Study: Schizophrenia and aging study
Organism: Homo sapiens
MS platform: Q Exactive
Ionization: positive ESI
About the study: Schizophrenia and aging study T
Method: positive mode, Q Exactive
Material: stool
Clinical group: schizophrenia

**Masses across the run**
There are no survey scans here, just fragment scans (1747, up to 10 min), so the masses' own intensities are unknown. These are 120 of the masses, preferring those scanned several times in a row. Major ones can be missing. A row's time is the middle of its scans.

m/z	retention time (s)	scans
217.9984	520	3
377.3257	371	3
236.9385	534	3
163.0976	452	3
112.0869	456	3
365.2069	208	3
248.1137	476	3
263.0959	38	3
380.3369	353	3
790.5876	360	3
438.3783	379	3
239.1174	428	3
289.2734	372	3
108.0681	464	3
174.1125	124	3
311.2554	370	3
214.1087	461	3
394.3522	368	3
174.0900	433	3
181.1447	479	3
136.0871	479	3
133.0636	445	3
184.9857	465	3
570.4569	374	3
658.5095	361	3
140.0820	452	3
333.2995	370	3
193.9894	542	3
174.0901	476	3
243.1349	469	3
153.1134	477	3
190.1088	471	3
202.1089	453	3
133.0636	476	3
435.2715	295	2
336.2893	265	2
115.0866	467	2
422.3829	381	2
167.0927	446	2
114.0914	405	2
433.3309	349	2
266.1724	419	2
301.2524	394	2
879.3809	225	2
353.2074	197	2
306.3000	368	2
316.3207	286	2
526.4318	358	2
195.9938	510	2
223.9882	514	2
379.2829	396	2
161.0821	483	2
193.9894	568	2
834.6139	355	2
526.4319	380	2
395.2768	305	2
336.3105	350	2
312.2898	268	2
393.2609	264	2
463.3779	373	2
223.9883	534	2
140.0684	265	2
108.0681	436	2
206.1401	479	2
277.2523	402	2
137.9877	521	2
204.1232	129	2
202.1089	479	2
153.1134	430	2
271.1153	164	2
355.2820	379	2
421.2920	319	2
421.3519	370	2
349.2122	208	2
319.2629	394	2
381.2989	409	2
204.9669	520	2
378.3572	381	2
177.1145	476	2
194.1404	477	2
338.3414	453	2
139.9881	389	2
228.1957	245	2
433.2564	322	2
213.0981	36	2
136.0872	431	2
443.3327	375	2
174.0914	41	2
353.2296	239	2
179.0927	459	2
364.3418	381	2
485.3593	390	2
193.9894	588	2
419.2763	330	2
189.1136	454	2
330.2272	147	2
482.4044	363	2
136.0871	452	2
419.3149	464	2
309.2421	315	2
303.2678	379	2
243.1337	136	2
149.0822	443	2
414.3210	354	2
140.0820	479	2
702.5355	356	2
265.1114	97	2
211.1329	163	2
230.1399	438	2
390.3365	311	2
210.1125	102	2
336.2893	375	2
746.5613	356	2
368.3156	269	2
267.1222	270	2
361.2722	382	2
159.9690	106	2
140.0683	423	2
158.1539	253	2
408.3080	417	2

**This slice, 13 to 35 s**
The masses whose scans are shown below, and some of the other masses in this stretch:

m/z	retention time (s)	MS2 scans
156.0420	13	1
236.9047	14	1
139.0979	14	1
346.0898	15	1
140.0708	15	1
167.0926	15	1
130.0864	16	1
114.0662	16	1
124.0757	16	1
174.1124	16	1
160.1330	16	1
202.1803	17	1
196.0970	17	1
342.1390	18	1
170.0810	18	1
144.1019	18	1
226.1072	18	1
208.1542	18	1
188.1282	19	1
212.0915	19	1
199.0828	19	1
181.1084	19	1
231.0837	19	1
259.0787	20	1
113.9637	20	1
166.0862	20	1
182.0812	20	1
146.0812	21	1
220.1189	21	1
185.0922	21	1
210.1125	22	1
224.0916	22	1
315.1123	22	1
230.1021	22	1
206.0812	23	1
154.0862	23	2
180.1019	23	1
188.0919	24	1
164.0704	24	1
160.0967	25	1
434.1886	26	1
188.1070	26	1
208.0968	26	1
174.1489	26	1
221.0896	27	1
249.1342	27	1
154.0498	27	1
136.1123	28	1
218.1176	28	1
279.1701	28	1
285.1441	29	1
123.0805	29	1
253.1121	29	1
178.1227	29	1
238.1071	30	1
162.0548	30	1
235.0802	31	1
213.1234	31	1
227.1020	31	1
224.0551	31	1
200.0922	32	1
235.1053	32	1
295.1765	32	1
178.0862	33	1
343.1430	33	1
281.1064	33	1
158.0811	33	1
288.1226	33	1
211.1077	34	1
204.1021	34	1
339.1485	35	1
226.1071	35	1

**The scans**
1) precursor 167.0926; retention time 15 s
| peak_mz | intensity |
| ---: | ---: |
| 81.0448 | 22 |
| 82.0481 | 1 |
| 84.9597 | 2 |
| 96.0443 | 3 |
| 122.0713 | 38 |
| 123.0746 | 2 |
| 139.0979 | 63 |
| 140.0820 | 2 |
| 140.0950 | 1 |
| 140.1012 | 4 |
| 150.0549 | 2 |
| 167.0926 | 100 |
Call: Tentatively 4-amino-5-formamidomethyl-2-methylpyrimidine, Cc1ncc(CNC=O)c(N)n1 (C7H10N4O, [M+H]+). (p = 0.65).
Assigned peaks: m/z 81.0448 C4H5N2+ (loss of C3H6N2O); m/z 96.0443 C5H6NO+ (loss of C2H5N3); m/z 122.0713 C6H8N3+ (loss of CH3NO); m/z 139.0979 C6H11N4+ (loss of CO); m/z 167.0926 precursor
Structure candidates for C7H10N4O [M+H]+, most likely first: 4-amino-5-formamidomethyl-2-methylpyrimidine, Cc1ncc(CNC=O)c(N)n1 (65%); other (35%)

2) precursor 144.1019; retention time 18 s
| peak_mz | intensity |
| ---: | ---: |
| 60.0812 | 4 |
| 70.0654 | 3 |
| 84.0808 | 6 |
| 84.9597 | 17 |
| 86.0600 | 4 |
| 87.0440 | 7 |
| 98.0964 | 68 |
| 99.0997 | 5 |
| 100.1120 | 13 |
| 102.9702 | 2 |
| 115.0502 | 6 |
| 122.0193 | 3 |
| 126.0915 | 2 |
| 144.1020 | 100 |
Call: The ion is C7H14NO2+. (p = 1.00).
Assigned peaks: m/z 60.0812 C3H10N+ (loss of C4H4O2); m/z 84.0808 C5H10N+ (loss of C2H4O2); m/z 86.0600 C4H8NO+ (loss of C3H6O); m/z 87.0440 C4H7O2+ (loss of C3H7N); m/z 98.0964 C6H12N+ (loss of CH2O2); m/z 100.1120 C6H14N+ (loss of CO2); m/z 144.1020 precursor

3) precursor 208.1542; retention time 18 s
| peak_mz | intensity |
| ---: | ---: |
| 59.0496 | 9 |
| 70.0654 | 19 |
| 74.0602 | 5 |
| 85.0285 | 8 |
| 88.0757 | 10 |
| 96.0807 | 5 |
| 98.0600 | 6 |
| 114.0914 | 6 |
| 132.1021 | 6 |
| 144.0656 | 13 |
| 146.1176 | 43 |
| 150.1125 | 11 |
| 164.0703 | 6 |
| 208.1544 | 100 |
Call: The ion is C9H22NO4+. (p = 0.99).
Assigned peaks: m/z 59.0496 C3H7O+; m/z 70.0654 C4H8N+; m/z 74.0602 C3H8NO+; m/z 85.0285 C4H5O2+; m/z 88.0757 C4H10NO+; m/z 96.0807 C6H10N+; m/z 98.0600 C5H8NO+; m/z 114.0914 C6H12NO+; m/z 132.1021 C6H14NO2+ (loss of C3H8O2); m/z 146.1176 C7H16NO2+ (loss of C2H6O2); m/z 150.1125 C6H16NO3+ (loss of C3H6O); m/z 208.1544 precursor

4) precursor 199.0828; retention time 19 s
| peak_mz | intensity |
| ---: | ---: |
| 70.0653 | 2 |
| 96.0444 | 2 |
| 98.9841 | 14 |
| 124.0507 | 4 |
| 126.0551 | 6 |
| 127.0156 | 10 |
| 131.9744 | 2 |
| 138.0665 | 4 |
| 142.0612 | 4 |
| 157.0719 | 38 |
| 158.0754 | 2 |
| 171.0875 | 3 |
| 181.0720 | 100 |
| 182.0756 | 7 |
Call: Likely formula C7H10N4O3 ([M+H]+, ion C7H11N4O3+). (p = 0.99).
Assigned peaks: m/z 124.0507 C5H6N3O+ (loss of C2H5NO2); m/z 126.0551 C6H8NO2+ (loss of CH3N3O); m/z 157.0719 C5H9N4O2+ (loss of C2H2O); m/z 181.0720 C7H9N4O2+ (loss of H2O)

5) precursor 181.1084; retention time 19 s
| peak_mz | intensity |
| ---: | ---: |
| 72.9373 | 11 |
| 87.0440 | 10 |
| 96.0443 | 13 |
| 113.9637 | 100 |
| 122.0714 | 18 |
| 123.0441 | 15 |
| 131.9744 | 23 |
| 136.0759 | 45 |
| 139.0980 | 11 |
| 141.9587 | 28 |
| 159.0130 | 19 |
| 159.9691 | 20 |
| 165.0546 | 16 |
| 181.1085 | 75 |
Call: Ion formula probably C8H13N4O+. This spectrum alone may not be enough to confirm it.

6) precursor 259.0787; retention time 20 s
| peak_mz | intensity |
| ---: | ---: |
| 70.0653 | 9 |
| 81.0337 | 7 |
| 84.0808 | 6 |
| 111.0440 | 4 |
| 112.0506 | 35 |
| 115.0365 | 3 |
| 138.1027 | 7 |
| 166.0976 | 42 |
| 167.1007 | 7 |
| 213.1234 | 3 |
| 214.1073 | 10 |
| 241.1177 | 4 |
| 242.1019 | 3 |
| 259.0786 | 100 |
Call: By mass alone: 166.0976 C8H12N3O+, 112.0506 C4H6N3O+, 84.0808 C5H10N+, 81.0337 C5H5O+, 70.0653 C4H8N+. Possible markers: 70.0653 (proline immonium). Formula: undetermined. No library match.

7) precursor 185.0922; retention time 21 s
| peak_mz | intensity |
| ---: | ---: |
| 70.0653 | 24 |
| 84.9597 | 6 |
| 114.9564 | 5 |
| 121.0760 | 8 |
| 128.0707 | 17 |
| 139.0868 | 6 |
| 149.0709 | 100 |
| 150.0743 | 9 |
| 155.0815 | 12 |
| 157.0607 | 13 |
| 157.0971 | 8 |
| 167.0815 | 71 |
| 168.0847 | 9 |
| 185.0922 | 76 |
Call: Likely formula C8H12N2O3 ([M+H]+, ion C8H13N2O3+). (p = 0.71).
Assigned peaks: m/z 70.0653 C4H8N+; m/z 121.0760 C7H9N2+ (loss of CH2O2 + H2O); m/z 128.0707 C6H10NO2+ (loss of C2H3NO); m/z 139.0868 C7H11N2O+ (loss of CH2O2); m/z 149.0709 C8H9N2O+ (loss of 2 H2O); m/z 155.0815 C7H11N2O2+ (loss of CH2O); m/z 157.0607 C6H9N2O3+ (loss of C2H4); m/z 157.0971 C7H13N2O2+ (loss of CO); m/z 167.0815 C8H11N2O2+ (loss of H2O); m/z 185.0922 precursor
Structure candidates for C8H12N2O3 [M+H]+, most likely first: O=C1NC(CO)C(=O)N2CCCC12 (32%); 3-[3-(hydroxymethyl)pyrazin-2-yl]propane-1,2-diol, OCc1nccnc1CC(O)CO (3%); other (65%)

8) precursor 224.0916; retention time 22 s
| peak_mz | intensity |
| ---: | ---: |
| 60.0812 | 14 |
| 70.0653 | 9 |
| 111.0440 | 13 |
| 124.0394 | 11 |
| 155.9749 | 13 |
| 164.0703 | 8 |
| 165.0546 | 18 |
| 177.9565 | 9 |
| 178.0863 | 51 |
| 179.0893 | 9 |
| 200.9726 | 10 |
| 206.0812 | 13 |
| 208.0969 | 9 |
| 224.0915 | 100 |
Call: The ion is C11H14NO4+. (p = 1.00).
Assigned peaks: m/z 60.0812 C3H10N+; m/z 70.0653 C4H8N+; m/z 111.0440 C6H7O2+; m/z 124.0394 C6H6NO2+; m/z 164.0703 C9H10NO2+ (loss of C2H4O2); m/z 165.0546 C9H9O3+ (loss of C2H5NO); m/z 178.0863 C10H12NO2+ (loss of CH2O2); m/z 206.0812 C11H12NO3+ (loss of H2O); m/z 224.0915 precursor

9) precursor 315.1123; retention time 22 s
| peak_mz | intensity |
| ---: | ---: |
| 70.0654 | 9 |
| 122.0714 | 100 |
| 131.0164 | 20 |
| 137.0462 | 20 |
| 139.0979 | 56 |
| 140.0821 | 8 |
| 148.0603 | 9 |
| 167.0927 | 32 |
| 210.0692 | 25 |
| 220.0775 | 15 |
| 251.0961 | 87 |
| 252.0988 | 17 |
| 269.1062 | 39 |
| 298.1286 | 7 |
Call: Losses from the precursor: CH2O2 to 269.1062, CH2O2 + H2O to 251.0961. Candidate ion formulas, none certain: C12H19N4O4S+ 0.59. Top candidate: [M+H]+ of C12H18N4O4S. Under C12H19N4O4S+: fragments: 269.1062 C11H17N4O2S+, 251.0961 C11H15N4OS+, 210.0692 C9H12N3OS+, 167.0927 C7H11N4O+, 148.0603 C5H10NO4+, 140.0821 C6H10N3O+, 139.0979 C6H11N4+, 137.0462 C5H5N4O+, 131.0164 C5H7O2S+, 122.0714 C6H8N3+, 70.0654 C4H8N+. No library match.

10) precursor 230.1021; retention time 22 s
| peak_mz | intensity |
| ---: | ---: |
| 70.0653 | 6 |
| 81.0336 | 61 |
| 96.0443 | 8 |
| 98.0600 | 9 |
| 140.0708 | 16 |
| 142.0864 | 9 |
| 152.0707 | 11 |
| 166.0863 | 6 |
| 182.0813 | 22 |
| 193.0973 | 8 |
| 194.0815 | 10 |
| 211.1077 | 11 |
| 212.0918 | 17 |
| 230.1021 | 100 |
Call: The ion is C10H16NO5+. (p = 0.93).
Assigned peaks: m/z 70.0653 C4H8N+; m/z 81.0336 C5H5O+; m/z 96.0443 C5H6NO+; m/z 98.0600 C5H8NO+; m/z 140.0708 C7H10NO2+ (loss of C3H6O3); m/z 142.0864 C7H12NO2+ (loss of C3H4O3); m/z 152.0707 C8H10NO2+ (loss of C2H6O3); m/z 166.0863 C9H12NO2+ (loss of CH2O2 + H2O); m/z 182.0813 C9H12NO3+ (loss of CH4O2); m/z 194.0815 C10H12NO3+ (loss of 2 H2O); m/z 212.0918 C10H14NO4+ (loss of H2O); m/z 230.1021 precursor

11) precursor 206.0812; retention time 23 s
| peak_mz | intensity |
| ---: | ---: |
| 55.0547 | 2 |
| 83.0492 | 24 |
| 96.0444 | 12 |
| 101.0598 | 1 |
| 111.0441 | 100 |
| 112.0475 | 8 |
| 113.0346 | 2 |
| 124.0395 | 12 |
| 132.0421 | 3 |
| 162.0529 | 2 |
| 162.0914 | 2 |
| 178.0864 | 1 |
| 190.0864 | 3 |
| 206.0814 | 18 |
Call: The ion is C11H12NO3+. (p = 0.97).
Assigned peaks: m/z 83.0492 C5H7O+; m/z 96.0444 C5H6NO+; m/z 111.0441 C6H7O2+ (loss of C5H5NO); m/z 124.0395 C6H6NO2+ (loss of C5H6O); m/z 206.0814 precursor

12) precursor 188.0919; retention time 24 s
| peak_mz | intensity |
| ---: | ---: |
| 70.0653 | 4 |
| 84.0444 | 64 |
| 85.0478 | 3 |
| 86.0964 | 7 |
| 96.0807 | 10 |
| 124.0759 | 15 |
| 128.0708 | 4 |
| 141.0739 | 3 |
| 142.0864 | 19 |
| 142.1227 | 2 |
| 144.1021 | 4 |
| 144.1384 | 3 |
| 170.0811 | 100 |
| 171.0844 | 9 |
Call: The ion is C8H14NO4+. (p = 0.98).
Assigned peaks: m/z 84.0444 C4H6NO+; m/z 86.0964 C5H12N+; m/z 96.0807 C6H10N+ (loss of C2H4O4); m/z 124.0759 C7H10NO+ (loss of CH2O2 + H2O); m/z 128.0708 C6H10NO2+ (loss of C2H4O2); m/z 142.0864 C7H12NO2+ (loss of CH2O2); m/z 170.0811 C8H12NO3+ (loss of H2O)

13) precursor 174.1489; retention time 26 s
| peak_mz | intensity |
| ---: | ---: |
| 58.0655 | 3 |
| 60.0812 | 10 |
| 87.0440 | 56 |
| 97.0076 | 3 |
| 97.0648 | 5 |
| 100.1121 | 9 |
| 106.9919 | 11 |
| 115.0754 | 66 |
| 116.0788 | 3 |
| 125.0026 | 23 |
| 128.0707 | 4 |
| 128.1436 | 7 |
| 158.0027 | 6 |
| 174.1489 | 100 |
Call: The ion is C9H20NO2+. (p = 1.00).
Assigned peaks: m/z 58.0655 C3H8N+; m/z 60.0812 C3H10N+; m/z 87.0440 C4H7O2+ (loss of C5H13N); m/z 97.0648 C6H9O+; m/z 100.1121 C6H14N+ (loss of C3H6O2); m/z 115.0754 C6H11O2+ (loss of C3H9N); m/z 128.1436 C8H18N+ (loss of CH2O2); m/z 174.1489 precursor
Structure candidates for C9H20NO2 [M]+, most likely first: Butyrylcholine, CCCC(=O)OCC[N+](C)(C)C (8%); [(2R)-2-hydroxy-4-oxohexyl]-trimethylazanium, CCC(=O)CC(O)C[N+](C)(C)C (4%); other (88%)

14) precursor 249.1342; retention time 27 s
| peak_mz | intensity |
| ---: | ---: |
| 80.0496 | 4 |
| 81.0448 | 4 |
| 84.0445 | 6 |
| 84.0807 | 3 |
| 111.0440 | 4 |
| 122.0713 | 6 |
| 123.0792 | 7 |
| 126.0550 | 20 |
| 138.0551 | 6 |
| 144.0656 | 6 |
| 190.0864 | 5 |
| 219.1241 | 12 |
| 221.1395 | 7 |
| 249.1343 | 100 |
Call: The ion is C12H17N4O2+. This scan alone may not settle the call. (p = 0.95).
Assigned peaks: m/z 80.0496 C5H6N+; m/z 81.0448 C4H5N2+; m/z 84.0445 C4H6NO+; m/z 84.0807 C5H10N+; m/z 111.0440 C6H7O2+; m/z 122.0713 C6H8N3+; m/z 123.0792 C6H9N3+•; m/z 126.0550 C6H8NO2+; m/z 138.0551 C7H8NO2+; m/z 190.0864 C11H12NO2+ (loss of CH5N3); m/z 219.1241 C11H15N4O+ (loss of CH2O); m/z 249.1343 precursor

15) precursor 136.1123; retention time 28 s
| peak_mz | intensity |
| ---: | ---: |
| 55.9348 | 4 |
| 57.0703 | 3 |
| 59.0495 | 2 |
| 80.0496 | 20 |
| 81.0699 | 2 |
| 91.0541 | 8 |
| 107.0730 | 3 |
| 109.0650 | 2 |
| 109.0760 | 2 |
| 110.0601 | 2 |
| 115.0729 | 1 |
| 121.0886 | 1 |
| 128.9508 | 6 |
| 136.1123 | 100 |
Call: The ion is C9H14N+. (p = 0.97).
Assigned peaks: m/z 57.0703 C4H9+ (loss of C5H5N); m/z 80.0496 C5H6N+ (loss of C4H8); m/z 81.0699 C6H9+ (loss of C3H5N); m/z 91.0541 C7H7+ (loss of C2H7N); m/z 107.0730 C7H9N+•; m/z 136.1123 precursor

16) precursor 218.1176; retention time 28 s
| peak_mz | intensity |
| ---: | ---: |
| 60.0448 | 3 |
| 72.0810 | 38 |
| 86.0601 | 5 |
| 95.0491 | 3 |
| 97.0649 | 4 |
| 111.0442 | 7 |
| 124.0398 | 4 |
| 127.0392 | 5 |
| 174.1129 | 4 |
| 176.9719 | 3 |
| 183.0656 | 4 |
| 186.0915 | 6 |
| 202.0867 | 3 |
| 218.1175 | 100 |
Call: Likely formula C13H15NO2 ([M+H]+, ion C13H16NO2+). (p = 0.83).
Assigned peaks: m/z 60.0448 C2H6NO+; m/z 72.0810 C4H10N+; m/z 86.0601 C4H8NO+; m/z 95.0491 C6H7O+; m/z 97.0649 C6H9O+; m/z 111.0442 C6H7O2+; m/z 124.0398 C6H6NO2+ (loss of C7H10); m/z 186.0915 C12H12NO+ (loss of CH4O); m/z 202.0867 C12H12NO2+ (loss of CH4); m/z 218.1175 precursor

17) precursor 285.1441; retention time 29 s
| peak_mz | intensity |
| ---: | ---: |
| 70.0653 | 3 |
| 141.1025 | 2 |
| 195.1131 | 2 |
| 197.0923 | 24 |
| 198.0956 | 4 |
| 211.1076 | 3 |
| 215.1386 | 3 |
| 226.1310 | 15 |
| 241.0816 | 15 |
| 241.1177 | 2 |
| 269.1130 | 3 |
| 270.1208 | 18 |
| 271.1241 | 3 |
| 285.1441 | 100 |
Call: Likely Palythene, CC=CN=C1CC(O)(CO)CC(NCC(=O)O)=C1OC (C13H20N2O5, [M+H]+). (p = 0.71).
Assigned peaks: m/z 70.0653 C4H8N+; m/z 141.1025 C7H13N2O+; m/z 195.1131 C10H15N2O2+ (loss of C3H6O3); m/z 197.0923 C9H13N2O3+ (loss of C4H8O2); m/z 211.1076 C10H15N2O3+ (loss of C3H6O2); m/z 215.1386 C10H19N2O3+ (loss of C3H2O2); m/z 226.1310 C11H18N2O3+•; m/z 241.0816 C10H13N2O5+ (loss of C3H8); m/z 241.1177 C11H17N2O4+ (loss of C2H4O); m/z 269.1130 C12H17N2O5+ (loss of CH4); m/z 270.1208 C12H18N2O5+•; m/z 285.1441 precursor
Structure candidates for C13H20N2O5 [M+H]+, most likely first: Palythene, CC=CN=C1CC(O)(CO)CC(NCC(=O)O)=C1OC (71%); COC1=C(NCC(=O)O)CCCCCC1=NCC(=O)O (4%); other (25%)

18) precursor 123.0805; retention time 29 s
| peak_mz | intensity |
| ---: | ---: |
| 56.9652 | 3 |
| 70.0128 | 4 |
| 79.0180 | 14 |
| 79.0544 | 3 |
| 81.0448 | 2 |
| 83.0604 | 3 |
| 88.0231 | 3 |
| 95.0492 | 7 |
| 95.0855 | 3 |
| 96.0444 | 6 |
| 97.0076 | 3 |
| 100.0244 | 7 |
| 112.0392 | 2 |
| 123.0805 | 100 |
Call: Likely formula C8H10O ([M+H]+, ion C8H11O+).

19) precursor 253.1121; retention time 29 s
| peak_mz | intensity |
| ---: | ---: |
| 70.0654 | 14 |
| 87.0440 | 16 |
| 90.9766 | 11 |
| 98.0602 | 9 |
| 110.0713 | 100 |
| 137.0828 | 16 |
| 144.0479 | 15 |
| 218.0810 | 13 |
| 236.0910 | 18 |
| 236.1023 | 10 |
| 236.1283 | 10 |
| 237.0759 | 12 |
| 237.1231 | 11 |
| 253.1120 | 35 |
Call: By mass alone: 110.0713 C5H8N3+, 98.0602 C5H8NO+, 87.0440 C4H7O2+, 70.0654 C4H8N+. Possible markers: 110.0713 (histidine immonium). Formula: undetermined. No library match.

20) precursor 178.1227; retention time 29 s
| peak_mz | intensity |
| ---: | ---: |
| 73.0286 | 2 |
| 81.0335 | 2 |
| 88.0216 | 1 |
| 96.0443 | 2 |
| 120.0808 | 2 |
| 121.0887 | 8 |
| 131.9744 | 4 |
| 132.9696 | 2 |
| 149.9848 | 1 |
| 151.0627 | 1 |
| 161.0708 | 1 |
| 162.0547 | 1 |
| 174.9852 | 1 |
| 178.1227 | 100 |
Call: Likely formula C11H15NO ([M+H]+, ion C11H16NO+).

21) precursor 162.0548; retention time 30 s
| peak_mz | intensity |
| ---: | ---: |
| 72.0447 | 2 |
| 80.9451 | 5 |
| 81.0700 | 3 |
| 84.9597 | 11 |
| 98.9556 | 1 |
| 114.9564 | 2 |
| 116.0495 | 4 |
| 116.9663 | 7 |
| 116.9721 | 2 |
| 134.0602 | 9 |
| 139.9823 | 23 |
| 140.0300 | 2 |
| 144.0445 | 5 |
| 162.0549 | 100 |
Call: Ion formula probably C9H8NO2+. May be an in-source fragment.

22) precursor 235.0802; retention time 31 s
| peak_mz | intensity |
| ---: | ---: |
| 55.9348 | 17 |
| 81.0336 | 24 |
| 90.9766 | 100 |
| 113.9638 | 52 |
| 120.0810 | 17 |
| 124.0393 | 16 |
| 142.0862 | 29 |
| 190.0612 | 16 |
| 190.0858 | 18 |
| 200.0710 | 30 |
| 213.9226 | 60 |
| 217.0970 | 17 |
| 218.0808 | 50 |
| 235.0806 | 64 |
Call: The ion is C8H12N4NaO3+. This ion alone may not settle the call.

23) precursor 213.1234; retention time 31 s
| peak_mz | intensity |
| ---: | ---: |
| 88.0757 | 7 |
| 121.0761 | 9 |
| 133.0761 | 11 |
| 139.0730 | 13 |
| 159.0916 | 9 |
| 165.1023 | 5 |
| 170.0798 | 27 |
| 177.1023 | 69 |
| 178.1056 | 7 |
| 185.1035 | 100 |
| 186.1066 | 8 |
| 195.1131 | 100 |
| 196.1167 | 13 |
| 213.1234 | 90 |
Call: Likely formula C10H16N2O3 ([M+H]+, ion C10H17N2O3+). (p = 0.96).
Assigned peaks: m/z 88.0757 C4H10NO+; m/z 121.0761 C7H9N2+ (loss of C3H8O3); m/z 133.0761 C8H9N2+; m/z 159.0916 C10H11N2+ (loss of 3 H2O); m/z 165.1023 C9H13N2O+ (loss of CH4O2); m/z 177.1023 C10H13N2O+ (loss of 2 H2O); m/z 195.1131 C10H15N2O2+ (loss of H2O); m/z 213.1234 precursor
Structure candidates for C10H16N2O3 [M+H]+, most likely first: OCCc1cnc(CCO)c(CCO)n1 (in silico) (16%); other (84%)

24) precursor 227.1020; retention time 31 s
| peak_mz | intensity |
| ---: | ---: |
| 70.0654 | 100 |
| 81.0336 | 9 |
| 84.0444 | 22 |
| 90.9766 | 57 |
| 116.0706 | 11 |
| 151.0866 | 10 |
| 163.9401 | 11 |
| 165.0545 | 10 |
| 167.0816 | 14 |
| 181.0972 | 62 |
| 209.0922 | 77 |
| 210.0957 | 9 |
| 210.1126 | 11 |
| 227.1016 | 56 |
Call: Likely formula C10H14N2O4 ([M+H]+, ion C10H15N2O4+). (p = 0.94).
Assigned peaks: m/z 70.0654 C4H8N+; m/z 81.0336 C5H5O+; m/z 84.0444 C4H6NO+; m/z 116.0706 C5H10NO2+; m/z 151.0866 C8H11N2O+ (loss of C2H4O3); m/z 165.0545 C9H9O3+ (loss of CH6N2O); m/z 167.0816 C8H11N2O2+ (loss of C2H4O2); m/z 181.0972 C9H13N2O2+ (loss of CH2O2); m/z 209.0922 C10H13N2O3+ (loss of H2O); m/z 227.1016 precursor
Structure candidates for C10H14N2O4 [M+H]+, most likely first: Cyclo(Pro-Glu), O=C(O)CCC1NC(=O)C2CCCN2C1=O (18%); other (82%)

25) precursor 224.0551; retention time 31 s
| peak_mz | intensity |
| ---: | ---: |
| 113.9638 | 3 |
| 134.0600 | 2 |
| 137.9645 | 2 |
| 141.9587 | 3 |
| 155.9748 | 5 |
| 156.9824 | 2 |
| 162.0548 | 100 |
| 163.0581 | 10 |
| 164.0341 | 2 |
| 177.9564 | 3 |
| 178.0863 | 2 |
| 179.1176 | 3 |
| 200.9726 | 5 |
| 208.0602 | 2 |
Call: Likely formula C10H9NO5 ([M+H]+, ion C10H10NO5+). (p = 0.79).
Assigned peaks: m/z 162.0548 C9H8NO2+ (loss of CH2O3)
Structure candidates for C10H9NO5 [M+H]+, most likely first: 2,3-dihydro-3,5-dihydroxy-2-oxo-3-indoleacetic acid, O=C(O)CC1(O)C(=O)Nc2ccc(O)cc21 (40%); CC1(OC(=O)O)CC2=CC(=O)C(=O)C=C2N1 (5%); 4,6-dihydroxy-2-oxo-1,3-dihydroquinoline-4-carboxylic acid, O=C1CC(O)(C(=O)O)c2cc(O)ccc2N1 (4%); other (51%)

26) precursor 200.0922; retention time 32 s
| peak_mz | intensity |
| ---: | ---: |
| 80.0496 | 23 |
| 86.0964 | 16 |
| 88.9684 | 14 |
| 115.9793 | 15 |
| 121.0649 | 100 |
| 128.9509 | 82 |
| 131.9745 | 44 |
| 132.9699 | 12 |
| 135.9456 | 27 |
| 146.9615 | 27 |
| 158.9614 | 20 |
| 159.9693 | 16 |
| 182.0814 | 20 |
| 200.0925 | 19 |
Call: Ion formula probably C9H14NO4+. This scan alone may not settle the call. Much of the strong signal is not assigned to this ion.

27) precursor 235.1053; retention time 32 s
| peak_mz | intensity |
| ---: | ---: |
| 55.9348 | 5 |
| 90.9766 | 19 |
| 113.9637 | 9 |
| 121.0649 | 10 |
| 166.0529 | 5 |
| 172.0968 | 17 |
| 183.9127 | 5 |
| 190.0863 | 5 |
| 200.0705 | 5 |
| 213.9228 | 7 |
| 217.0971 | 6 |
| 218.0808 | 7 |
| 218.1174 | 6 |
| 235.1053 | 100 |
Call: Comes out with scan 23, and the two masses fit one molecule, C10H16N2O3, as [M+H]+ there and [M+Na]+ here. The ion is then C10H16N2NaO3+.

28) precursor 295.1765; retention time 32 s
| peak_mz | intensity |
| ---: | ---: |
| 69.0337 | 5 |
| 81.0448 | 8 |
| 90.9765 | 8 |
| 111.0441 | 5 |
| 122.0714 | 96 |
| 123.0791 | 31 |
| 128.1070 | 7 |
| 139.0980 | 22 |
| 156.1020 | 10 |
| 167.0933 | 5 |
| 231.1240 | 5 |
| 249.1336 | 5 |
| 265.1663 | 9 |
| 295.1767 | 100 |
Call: The ion is C14H23N4O3+. (p = 0.94).
Assigned peaks: m/z 69.0337 C4H5O+; m/z 81.0448 C4H5N2+; m/z 111.0441 C6H7O2+; m/z 122.0714 C6H8N3+; m/z 123.0791 C6H9N3+•; m/z 128.1070 C7H14NO+; m/z 139.0980 C6H11N4+; m/z 156.1020 C8H14NO2+; m/z 167.0933 C7H11N4O+; m/z 231.1240 C12H15N4O+; m/z 265.1663 C13H21N4O2+ (loss of CH2O); m/z 295.1767 precursor

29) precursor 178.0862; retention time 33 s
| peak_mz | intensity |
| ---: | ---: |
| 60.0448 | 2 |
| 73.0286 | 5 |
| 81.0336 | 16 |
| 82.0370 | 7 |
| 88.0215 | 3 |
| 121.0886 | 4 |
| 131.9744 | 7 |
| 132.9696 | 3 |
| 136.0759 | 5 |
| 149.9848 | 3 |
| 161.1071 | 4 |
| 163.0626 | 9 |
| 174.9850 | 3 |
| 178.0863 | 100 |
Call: Ion formula probably C10H12NO2+. (p = 0.83).
Assigned peaks: m/z 60.0448 C2H6NO+; m/z 73.0286 C3H5O2+; m/z 81.0336 C5H5O+ (loss of C5H7NO); m/z 121.0886 C8H11N+•; m/z 136.0759 C8H10NO+ (loss of C2H2O); m/z 163.0626 C9H9NO2+•; m/z 178.0863 precursor

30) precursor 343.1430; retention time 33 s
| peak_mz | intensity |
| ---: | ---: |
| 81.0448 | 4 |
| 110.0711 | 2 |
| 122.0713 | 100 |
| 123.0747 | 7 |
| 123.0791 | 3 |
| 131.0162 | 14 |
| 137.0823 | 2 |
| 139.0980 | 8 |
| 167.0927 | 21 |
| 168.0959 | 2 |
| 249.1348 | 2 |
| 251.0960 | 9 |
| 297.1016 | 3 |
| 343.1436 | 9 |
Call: By mass alone: 167.0927 C7H11N4O+, 139.0980 C6H11N4+, 122.0713 C6H8N3+. Candidate ion formulas, none certain: C14H23N4O4S+ 0.40; C17H20ClN6+ 0.19. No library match.

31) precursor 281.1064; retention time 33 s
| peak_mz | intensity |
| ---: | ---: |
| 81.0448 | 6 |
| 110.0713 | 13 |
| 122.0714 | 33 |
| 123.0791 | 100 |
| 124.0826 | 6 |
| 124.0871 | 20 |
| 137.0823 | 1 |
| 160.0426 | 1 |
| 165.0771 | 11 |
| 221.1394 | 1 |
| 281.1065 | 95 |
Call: Tentatively Cc1ncc(Cn2c(C)c(CCO)sc2=O)c(N)n1 (C12H16N4O2S, [M+H]+). (p = 0.64).
Assigned peaks: m/z 81.0448 C4H5N2+; m/z 110.0713 C5H8N3+; m/z 122.0714 C6H8N3+; m/z 123.0791 C6H9N3+•; m/z 124.0871 C6H10N3+; m/z 165.0771 C7H9N4O+; m/z 281.1065 precursor
Structure candidates for C12H16N4O2S [M+H]+, most likely first: Cc1ncc(Cn2c(C)c(CCO)sc2=O)c(N)n1 (64%); other (36%)

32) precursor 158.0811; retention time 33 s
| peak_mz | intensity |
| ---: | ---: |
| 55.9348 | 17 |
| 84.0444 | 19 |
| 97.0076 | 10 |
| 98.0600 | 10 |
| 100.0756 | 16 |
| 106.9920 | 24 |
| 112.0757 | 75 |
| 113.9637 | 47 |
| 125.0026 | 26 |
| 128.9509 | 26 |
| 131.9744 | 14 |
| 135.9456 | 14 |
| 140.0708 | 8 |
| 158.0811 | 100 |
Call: Likely formula C7H11NO3 ([M+H]+, ion C7H12NO3+).

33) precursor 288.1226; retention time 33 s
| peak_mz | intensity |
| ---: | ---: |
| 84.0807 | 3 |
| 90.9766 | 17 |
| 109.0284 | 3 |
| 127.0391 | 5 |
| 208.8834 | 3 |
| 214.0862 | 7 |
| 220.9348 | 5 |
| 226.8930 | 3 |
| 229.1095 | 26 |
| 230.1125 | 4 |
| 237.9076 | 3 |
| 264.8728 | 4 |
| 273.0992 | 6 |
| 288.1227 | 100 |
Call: Ion formula probably C16H18NO4+. (p = 0.60).
Assigned peaks: m/z 84.0807 C5H10N+; m/z 109.0284 C6H5O2+; m/z 127.0391 C6H7O3+; m/z 214.0862 C13H12NO2+ (loss of C3H6O2); m/z 229.1095 C14H15NO2+•; m/z 273.0992 C15H15NO4+•; m/z 288.1227 precursor

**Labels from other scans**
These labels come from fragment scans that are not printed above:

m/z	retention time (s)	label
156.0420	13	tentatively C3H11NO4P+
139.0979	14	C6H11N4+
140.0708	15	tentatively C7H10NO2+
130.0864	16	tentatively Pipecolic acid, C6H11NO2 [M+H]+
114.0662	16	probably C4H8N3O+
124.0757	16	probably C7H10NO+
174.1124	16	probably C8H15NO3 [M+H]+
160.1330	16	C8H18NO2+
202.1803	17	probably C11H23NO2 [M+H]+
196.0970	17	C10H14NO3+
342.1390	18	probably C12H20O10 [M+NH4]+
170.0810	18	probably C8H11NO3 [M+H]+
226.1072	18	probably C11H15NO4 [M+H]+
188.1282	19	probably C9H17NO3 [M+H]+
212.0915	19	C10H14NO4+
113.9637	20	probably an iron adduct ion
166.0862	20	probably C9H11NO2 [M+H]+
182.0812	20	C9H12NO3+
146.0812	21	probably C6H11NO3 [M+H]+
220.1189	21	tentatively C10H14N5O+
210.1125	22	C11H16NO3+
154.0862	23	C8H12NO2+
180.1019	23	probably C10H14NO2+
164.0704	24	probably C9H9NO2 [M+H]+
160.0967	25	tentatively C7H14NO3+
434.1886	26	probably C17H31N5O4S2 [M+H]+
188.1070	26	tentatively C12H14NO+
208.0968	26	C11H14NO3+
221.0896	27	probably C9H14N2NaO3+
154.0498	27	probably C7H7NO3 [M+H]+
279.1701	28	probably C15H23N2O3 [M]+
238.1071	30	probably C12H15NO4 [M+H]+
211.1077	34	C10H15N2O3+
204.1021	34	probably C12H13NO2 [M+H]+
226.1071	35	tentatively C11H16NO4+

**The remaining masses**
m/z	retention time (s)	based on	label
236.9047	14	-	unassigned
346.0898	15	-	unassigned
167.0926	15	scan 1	tentatively 4-amino-5-formamidomethyl-2-methylpyrimidine, C7H10N4O [M+H]+
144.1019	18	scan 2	C7H14NO2+
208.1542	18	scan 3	C9H22NO4+
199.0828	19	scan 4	probably C7H10N4O3 [M+H]+
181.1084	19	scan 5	tentatively C8H13N4O+
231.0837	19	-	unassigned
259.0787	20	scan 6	unassigned
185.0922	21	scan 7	probably C8H12N2O3 [M+H]+
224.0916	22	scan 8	C11H14NO4+
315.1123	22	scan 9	unassigned
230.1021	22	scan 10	C10H16NO5+
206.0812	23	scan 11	C11H12NO3+
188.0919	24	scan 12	C8H14NO4+
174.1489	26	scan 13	C9H20NO2+
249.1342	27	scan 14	probably C12H17N4O2+
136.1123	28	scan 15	C9H14N+
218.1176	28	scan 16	probably C13H15NO2 [M+H]+
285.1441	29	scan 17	likely Palythene, C13H20N2O5 [M+H]+
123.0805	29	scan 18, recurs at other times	probably C8H10O [M+H]+ (perhaps background, or a peak's tail)
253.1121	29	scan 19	unassigned
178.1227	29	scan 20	probably C11H15NO [M+H]+
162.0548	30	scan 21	tentatively C9H8NO2+
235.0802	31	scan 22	probably C8H12N4NaO3+
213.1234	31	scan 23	probably C10H16N2O3 [M+H]+
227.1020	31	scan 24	probably C10H14N2O4 [M+H]+
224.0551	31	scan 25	probably C10H9NO5 [M+H]+
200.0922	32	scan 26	tentatively C9H14NO4+ (the spectrum may be mixed)
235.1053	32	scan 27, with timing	probably [M+Na]+ of the molecule that gives 213.1234 (C10H16N2O3)
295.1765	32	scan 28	C14H23N4O3+
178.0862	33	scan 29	tentatively C10H12NO2+
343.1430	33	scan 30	unassigned
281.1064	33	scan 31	tentatively Cc1ncc(Cn2c(C)c(CCO)sc2=O)c(N)n1, C12H16N4O2S [M+H]+
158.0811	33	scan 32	probably C7H11NO3 [M+H]+
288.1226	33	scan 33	tentatively C16H18NO4+
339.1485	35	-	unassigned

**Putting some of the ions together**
- At 31 s, 2 masses probably come from one molecule, C10H16N2O3: 213.1234 [M+H]+ and 235.1053 [M+Na]+.